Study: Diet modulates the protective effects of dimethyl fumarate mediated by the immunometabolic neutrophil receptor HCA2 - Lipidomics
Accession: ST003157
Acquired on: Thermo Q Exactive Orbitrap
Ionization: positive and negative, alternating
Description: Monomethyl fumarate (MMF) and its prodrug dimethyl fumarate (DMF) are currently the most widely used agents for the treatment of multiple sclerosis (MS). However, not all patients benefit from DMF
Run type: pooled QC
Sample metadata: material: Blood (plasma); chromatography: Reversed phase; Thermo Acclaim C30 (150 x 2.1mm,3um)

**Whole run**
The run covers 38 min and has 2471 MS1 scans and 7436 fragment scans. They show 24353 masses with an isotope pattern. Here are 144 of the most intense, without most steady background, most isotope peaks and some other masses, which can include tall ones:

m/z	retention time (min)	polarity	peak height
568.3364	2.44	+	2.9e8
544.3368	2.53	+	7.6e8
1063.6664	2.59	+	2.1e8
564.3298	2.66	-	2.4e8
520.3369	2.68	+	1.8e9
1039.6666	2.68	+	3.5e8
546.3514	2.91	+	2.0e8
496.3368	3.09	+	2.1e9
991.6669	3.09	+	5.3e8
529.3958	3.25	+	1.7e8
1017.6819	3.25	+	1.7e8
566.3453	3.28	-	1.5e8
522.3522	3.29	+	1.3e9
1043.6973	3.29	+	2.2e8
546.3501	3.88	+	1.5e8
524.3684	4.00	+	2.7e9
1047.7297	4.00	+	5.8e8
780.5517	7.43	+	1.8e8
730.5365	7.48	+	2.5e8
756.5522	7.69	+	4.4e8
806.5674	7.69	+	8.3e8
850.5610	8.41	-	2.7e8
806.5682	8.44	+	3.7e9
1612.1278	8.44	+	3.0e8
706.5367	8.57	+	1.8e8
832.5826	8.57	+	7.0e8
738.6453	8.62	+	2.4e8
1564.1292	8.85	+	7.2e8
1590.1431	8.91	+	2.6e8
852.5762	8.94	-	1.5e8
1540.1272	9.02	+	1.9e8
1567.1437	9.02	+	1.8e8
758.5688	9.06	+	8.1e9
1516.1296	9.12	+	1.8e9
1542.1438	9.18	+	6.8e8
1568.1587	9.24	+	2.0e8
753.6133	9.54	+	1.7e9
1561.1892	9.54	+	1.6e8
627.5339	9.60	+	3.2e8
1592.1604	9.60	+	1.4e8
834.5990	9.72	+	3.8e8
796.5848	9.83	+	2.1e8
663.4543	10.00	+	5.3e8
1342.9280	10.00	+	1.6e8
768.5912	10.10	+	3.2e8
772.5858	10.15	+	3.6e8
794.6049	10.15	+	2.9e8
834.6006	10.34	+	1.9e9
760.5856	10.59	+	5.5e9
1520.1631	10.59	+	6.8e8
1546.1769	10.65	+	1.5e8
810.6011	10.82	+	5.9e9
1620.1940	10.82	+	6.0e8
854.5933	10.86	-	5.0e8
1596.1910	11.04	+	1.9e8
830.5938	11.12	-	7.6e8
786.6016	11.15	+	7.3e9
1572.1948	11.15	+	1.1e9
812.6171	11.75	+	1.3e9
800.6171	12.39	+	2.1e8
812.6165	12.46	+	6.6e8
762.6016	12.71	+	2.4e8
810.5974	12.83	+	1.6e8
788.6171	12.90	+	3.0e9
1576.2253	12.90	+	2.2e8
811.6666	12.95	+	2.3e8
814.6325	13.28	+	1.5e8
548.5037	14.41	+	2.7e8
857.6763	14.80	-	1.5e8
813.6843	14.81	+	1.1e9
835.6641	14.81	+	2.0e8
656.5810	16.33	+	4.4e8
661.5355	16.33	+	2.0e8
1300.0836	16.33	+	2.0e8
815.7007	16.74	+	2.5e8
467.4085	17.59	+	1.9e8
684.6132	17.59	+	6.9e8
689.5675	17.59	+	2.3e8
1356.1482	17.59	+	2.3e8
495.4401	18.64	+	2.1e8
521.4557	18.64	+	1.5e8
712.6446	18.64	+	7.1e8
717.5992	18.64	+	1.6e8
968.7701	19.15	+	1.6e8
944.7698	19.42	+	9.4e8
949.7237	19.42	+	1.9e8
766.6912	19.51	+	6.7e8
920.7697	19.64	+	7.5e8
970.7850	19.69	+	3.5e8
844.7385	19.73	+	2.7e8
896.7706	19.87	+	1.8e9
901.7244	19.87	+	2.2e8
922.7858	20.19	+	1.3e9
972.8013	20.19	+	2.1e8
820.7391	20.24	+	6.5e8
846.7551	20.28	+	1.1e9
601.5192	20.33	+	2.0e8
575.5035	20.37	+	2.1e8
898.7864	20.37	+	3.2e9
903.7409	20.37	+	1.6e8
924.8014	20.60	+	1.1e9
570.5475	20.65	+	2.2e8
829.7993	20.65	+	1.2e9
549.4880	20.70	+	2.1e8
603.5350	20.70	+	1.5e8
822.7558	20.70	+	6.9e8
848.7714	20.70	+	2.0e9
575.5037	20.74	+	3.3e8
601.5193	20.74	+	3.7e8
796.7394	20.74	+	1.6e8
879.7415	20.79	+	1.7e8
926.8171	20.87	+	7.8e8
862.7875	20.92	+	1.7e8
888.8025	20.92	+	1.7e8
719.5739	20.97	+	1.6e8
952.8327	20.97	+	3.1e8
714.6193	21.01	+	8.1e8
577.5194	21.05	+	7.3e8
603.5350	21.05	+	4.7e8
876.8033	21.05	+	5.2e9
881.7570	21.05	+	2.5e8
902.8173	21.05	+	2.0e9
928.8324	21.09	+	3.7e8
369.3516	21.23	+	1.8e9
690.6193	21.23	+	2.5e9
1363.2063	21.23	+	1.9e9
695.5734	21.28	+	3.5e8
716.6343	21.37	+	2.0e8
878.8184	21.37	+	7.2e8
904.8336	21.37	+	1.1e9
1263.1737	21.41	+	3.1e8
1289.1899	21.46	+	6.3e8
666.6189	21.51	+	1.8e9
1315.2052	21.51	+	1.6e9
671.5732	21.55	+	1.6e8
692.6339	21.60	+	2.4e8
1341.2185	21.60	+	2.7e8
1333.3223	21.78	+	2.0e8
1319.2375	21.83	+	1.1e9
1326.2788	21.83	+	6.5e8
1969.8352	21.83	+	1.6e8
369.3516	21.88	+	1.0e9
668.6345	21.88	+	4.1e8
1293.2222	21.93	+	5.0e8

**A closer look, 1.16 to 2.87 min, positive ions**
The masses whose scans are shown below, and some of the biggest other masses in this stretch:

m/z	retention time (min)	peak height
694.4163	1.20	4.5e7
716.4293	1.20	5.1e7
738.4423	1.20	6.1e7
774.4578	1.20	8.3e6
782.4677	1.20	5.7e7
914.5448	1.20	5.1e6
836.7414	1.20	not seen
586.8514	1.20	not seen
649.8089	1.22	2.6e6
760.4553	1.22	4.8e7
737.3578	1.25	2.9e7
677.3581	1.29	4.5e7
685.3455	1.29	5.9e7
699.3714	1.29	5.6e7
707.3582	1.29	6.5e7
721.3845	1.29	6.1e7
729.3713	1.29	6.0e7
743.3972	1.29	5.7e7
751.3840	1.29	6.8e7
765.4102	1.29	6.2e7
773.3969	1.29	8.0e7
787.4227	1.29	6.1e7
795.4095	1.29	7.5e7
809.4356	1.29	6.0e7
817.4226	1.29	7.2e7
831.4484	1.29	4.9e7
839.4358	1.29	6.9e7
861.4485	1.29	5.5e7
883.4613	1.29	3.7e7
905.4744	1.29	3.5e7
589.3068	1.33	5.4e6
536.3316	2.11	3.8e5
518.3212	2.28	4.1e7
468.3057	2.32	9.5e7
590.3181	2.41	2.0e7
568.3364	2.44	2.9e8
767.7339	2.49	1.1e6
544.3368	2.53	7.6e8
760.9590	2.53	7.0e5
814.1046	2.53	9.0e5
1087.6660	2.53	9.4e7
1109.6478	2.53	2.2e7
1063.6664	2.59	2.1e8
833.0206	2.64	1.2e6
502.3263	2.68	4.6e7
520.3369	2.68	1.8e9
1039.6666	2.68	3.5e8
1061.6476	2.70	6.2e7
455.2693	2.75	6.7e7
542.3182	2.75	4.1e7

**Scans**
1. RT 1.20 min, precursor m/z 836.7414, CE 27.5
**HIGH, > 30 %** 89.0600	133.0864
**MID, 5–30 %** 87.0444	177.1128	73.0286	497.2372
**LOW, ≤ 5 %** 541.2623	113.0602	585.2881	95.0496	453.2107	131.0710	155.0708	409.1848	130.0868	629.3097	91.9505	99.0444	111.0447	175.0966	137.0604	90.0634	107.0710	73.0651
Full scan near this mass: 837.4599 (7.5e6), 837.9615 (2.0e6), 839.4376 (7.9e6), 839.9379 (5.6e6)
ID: Fragments with one fitting formula: 89.0600 C4H9O2+, 87.0444 C4H7O2+, 73.0286 C3H5O2+.

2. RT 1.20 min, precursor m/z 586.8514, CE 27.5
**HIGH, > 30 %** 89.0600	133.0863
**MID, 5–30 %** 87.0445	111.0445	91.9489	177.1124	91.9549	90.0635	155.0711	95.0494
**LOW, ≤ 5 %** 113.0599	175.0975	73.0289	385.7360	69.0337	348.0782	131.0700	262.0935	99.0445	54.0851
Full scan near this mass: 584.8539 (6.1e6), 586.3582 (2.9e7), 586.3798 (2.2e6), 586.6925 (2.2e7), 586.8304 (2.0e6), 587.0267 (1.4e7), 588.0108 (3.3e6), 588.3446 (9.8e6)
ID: Fragments with one fitting formula: 89.0600 C4H9O2+, 87.0445 C4H7O2+.

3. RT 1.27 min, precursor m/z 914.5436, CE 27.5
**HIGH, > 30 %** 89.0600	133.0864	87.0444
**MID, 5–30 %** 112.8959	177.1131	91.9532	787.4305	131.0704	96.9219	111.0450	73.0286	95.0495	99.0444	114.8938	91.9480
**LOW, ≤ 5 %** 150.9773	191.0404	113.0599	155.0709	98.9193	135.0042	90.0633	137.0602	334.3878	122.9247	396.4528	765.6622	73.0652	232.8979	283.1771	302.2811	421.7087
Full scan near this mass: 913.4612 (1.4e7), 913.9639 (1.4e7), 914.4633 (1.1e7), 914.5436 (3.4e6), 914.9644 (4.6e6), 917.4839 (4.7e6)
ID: Fragments with one fitting formula: 111.0450 C6H7O2+, 89.0600 C4H9O2+, 87.0444 C4H7O2+, 73.0286 C3H5O2+. The spectrum may be mixed.

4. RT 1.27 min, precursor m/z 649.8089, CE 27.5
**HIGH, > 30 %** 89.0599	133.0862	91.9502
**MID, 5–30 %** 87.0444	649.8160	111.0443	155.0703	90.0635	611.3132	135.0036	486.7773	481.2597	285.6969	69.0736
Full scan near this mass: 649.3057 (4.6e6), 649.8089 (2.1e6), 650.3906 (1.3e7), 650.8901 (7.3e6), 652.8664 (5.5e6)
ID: Fragments with one fitting formula: 89.0599 C4H9O2+, 87.0444 C4H7O2+.

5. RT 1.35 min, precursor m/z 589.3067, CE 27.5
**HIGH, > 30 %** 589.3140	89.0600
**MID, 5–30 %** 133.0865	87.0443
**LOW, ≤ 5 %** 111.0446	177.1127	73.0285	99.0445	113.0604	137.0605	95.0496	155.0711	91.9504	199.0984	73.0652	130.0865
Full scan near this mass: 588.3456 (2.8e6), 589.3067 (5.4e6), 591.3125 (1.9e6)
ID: Fragments with one fitting formula: 89.0600 C4H9O2+, 87.0443 C4H7O2+, 73.0285 C3H5O2+.

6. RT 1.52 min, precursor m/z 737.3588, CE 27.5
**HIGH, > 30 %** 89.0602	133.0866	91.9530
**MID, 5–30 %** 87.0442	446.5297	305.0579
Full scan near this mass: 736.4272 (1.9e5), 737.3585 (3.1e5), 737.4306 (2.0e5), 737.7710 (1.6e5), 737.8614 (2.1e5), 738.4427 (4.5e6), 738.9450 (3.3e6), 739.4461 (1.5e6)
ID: Fragments with one fitting formula: 89.0602 C4H9O2+, 87.0442 C4H7O2+. The spectrum may be mixed.

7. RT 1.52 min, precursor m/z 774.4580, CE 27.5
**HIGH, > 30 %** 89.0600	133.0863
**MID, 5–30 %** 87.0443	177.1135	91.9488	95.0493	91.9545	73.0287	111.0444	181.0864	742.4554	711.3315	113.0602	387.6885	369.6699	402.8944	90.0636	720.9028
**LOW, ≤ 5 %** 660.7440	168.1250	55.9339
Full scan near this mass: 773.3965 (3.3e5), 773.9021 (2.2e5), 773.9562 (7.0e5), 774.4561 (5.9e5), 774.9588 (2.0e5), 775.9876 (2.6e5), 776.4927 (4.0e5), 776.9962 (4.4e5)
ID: Fragments with one fitting formula: 89.0600 C4H9O2+, 87.0443 C4H7O2+, 73.0287 C3H5O2+.

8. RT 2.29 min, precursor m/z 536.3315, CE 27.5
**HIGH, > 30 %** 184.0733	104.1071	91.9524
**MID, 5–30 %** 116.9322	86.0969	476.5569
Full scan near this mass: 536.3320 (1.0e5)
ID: Tentatively the lipid LPC 18:2;O (C26H50NO8P, [M+H]+). (p = 0.91).
Peak formulas, by exact mass: m/z 86.0969 C5H12N+; m/z 104.1071 C5H14NO+; m/z 184.0733 C5H15NO4P+

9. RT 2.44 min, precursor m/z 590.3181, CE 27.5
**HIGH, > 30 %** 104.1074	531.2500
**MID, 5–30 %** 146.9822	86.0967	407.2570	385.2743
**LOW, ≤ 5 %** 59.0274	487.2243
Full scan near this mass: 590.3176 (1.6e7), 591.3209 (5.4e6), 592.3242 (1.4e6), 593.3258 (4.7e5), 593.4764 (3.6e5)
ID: Tentatively the lipid LPC 22:6 (C30H50NO7P, [M+Na]+). (p = 0.67).
Peak formulas, by exact mass: m/z 86.0967 C5H12N+; m/z 104.1074 C5H14NO+; m/z 146.9822 C2H5NaO4P+; m/z 531.2500 C27H41NaO7P+

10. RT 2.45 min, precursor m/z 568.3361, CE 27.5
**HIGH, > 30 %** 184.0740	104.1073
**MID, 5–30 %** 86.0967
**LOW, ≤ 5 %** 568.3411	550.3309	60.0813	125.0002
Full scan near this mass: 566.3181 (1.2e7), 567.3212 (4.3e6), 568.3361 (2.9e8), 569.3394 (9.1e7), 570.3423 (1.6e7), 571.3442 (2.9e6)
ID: Comes out with scan 9, and together they fit one molecule, C30H50NO7P, as [M+Na]+ there and [M+H]+ here. The ion is then C30H51NO7P+.
Peak formulas, by exact mass: m/z 86.0967 C5H12N+; m/z 104.1073 C5H14NO+; m/z 184.0740 C5H15NO4P+; m/z 568.3411 precursor

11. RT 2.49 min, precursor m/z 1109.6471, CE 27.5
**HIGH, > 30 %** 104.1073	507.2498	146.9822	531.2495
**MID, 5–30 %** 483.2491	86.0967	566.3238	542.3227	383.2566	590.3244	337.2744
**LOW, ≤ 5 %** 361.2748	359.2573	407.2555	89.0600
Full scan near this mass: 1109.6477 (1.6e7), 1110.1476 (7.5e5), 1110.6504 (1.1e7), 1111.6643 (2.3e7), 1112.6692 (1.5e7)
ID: Fragments with one fitting formula: 104.1073 C5H14NO+, 86.0967 C5H12N+.

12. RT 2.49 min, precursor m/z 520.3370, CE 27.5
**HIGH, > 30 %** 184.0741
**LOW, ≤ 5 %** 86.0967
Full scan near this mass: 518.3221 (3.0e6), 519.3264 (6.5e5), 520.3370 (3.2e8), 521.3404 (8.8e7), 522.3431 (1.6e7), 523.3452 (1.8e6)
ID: Likely the lipid LPC 18:2 (C26H50NO7P, [M+H]+). (p = 0.84).
Peak formulas, by exact mass: m/z 184.0741 C5H15NO4P+

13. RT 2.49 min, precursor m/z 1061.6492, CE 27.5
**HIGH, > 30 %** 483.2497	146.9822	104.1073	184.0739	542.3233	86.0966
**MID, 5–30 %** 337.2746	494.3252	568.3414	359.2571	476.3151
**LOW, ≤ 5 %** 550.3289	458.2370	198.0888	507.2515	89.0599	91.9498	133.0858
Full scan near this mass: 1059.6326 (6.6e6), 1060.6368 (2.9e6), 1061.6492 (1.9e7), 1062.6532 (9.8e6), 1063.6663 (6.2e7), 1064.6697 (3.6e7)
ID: Elutes with scan 12, and the two masses fit one molecule, C26H50NO7P, as [M+H]+ there and [2M+Na]+ here. So this ion is probably C52H100N2NaO14P2+.
Peak formulas, by exact mass: m/z 86.0966 C5H12N+; m/z 104.1073 C5H14NO+; m/z 146.9822 C2H5NaO4P+

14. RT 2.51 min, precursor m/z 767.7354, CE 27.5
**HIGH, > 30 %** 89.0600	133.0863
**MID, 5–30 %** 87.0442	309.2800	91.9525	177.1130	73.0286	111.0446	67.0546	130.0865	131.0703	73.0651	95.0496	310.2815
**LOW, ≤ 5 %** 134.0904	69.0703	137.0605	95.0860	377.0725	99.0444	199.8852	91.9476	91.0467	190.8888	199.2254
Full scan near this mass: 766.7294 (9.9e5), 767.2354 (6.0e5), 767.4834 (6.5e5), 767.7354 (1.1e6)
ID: Fragments with one fitting formula: 89.0600 C4H9O2+, 87.0442 C4H7O2+, 73.0286 C3H5O2+, 67.0546 C5H7+. The spectrum may be mixed.

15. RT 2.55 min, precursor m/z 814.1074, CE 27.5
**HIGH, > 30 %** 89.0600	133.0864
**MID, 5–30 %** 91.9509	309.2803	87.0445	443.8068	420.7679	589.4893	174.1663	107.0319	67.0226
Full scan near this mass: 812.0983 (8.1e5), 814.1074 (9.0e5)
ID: Fragments with one fitting formula: 89.0600 C4H9O2+, 87.0445 C4H7O2+.

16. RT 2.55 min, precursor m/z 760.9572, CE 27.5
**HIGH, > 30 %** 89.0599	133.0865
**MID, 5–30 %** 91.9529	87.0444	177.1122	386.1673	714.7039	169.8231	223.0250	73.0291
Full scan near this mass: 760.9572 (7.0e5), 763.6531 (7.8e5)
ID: Fragments with one fitting formula: 89.0599 C4H9O2+, 87.0444 C4H7O2+, 73.0291 C3H5O2+.

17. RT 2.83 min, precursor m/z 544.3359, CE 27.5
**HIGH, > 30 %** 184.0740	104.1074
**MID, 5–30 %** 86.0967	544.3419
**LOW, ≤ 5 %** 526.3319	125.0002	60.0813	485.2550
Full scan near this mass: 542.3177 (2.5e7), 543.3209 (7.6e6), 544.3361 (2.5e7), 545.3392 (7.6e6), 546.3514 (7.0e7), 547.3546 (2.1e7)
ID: Lipid LPC 20:4 (C28H50NO7P, [M+H]+); chains and positions are not fixed. (p = 0.93).
Peak formulas, by exact mass: m/z 86.0967 C5H12N+; m/z 104.1074 C5H14NO+; m/z 184.0740 C5H15NO4P+; m/z 526.3319 C28H49NO6P+; m/z 544.3419 precursor

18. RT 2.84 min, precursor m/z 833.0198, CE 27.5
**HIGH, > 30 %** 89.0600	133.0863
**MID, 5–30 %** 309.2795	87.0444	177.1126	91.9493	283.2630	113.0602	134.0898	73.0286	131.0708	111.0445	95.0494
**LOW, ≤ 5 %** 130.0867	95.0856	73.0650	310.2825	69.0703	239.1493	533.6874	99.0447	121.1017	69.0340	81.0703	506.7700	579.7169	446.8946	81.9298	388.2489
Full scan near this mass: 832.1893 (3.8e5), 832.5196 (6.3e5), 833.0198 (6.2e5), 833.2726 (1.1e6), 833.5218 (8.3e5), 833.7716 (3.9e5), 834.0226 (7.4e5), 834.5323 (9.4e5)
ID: Fragments with one fitting formula: 89.0600 C4H9O2+, 87.0444 C4H7O2+, 73.0286 C3H5O2+. The spectrum may be mixed.

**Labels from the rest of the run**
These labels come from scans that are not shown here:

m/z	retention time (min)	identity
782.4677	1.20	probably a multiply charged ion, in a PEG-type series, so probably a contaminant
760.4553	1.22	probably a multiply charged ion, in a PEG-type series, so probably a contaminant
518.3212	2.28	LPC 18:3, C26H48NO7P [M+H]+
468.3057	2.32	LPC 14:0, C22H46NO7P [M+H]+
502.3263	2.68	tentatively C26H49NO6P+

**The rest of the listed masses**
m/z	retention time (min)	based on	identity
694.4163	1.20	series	probably a PEG-type polymer or detergent, one of a series 44.026 Da apart in neutral mass
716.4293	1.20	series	probably a PEG-type polymer or detergent, one of a series 44.026 Da apart in neutral mass
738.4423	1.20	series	probably a PEG-type polymer or detergent, one of a series 44.026 Da apart in neutral mass
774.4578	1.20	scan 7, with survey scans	probably an isotope peak of 773.9548
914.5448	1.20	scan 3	unknown
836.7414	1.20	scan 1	unknown
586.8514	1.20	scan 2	unknown
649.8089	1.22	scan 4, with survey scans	probably an isotope peak of 649.3063
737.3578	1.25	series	probably a PEG-type polymer or detergent, one of a series 44.026 Da apart in neutral mass
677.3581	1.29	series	probably a PEG-type polymer or detergent, one of a series 44.026 Da apart in neutral mass
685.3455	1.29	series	probably a PEG-type polymer or detergent, one of a series 44.026 Da apart in neutral mass
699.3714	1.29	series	probably a PEG-type polymer or detergent, one of a series 44.026 Da apart in neutral mass
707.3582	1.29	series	probably a PEG-type polymer or detergent, one of a series 44.026 Da apart in neutral mass
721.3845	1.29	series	probably a PEG-type polymer or detergent, one of a series 44.026 Da apart in neutral mass
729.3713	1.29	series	probably a PEG-type polymer or detergent, one of a series 44.026 Da apart in neutral mass
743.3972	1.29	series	probably a PEG-type polymer or detergent, one of a series 44.026 Da apart in neutral mass
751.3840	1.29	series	probably a PEG-type polymer or detergent, one of a series 44.026 Da apart in neutral mass
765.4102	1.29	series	probably a PEG-type polymer or detergent, one of a series 44.026 Da apart in neutral mass
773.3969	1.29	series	probably a PEG-type polymer or detergent, one of a series 44.026 Da apart in neutral mass
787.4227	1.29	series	probably a PEG-type polymer or detergent, one of a series 44.026 Da apart in neutral mass
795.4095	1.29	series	probably a PEG-type polymer or detergent, one of a series 44.026 Da apart in neutral mass
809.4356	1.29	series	probably a PEG-type polymer or detergent, one of a series 44.026 Da apart in neutral mass
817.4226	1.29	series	probably a PEG-type polymer or detergent, one of a series 44.026 Da apart in neutral mass
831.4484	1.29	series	probably a PEG-type polymer or detergent, one of a series 44.026 Da apart in neutral mass
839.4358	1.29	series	probably a PEG-type polymer or detergent, one of a series 44.026 Da apart in neutral mass
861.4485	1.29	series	probably a PEG-type polymer or detergent, one of a series 44.026 Da apart in neutral mass
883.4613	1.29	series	probably a PEG-type polymer or detergent, one of a series 44.026 Da apart in neutral mass
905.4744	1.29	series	probably a PEG-type polymer or detergent, one of a series 44.026 Da apart in neutral mass
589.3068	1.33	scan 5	unknown
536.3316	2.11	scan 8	tentatively LPC 18:2;O, C26H50NO8P [M+H]+
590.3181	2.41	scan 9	tentatively LPC 22:6, C30H50NO7P [M+Na]+
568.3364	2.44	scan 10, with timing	probably [M+H]+ of the molecule that gives 590.3181 (tentatively LPC 22:6)
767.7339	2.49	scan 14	unknown
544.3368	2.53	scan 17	LPC 20:4, C28H50NO7P [M+H]+
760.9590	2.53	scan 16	unknown
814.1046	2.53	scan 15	unknown
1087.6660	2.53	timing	probably [2M+H]+ of the molecule that gives 544.3368 (LPC 20:4)
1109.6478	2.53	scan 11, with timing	probably [2M+Na]+ of the molecule that gives 544.3368 (LPC 20:4)
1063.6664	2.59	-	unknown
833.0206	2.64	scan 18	unknown
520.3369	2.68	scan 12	likely LPC 18:2, C26H50NO7P [M+H]+
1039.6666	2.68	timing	probably [2M+H]+ of the molecule that gives 520.3369 (likely LPC 18:2)
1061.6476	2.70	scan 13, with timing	probably [2M+Na]+ of the molecule that gives 520.3369 (likely LPC 18:2)
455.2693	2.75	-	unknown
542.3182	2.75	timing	probably [M+Na]+ of the molecule that gives 520.3369 (likely LPC 18:2)

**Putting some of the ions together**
- At 2.41 min, 2 masses probably come from one molecule, tentatively LPC 22:6 (C30H50NO7P): 590.3181 [M+Na]+ and 568.3364 [M+H]+.
- At 2.53 min, 3 masses probably come from one molecule, LPC 20:4 (C28H50NO7P): 544.3368 [M+H]+, 1087.6660 [2M+H]+ and 1109.6478 [2M+Na]+.
- At 2.68 min, 4 masses probably come from one molecule, likely LPC 18:2 (C26H50NO7P): 520.3369 [M+H]+, 542.3182 [M+Na]+, 1039.6666 [2M+H]+ and 1061.6476 [2M+Na]+.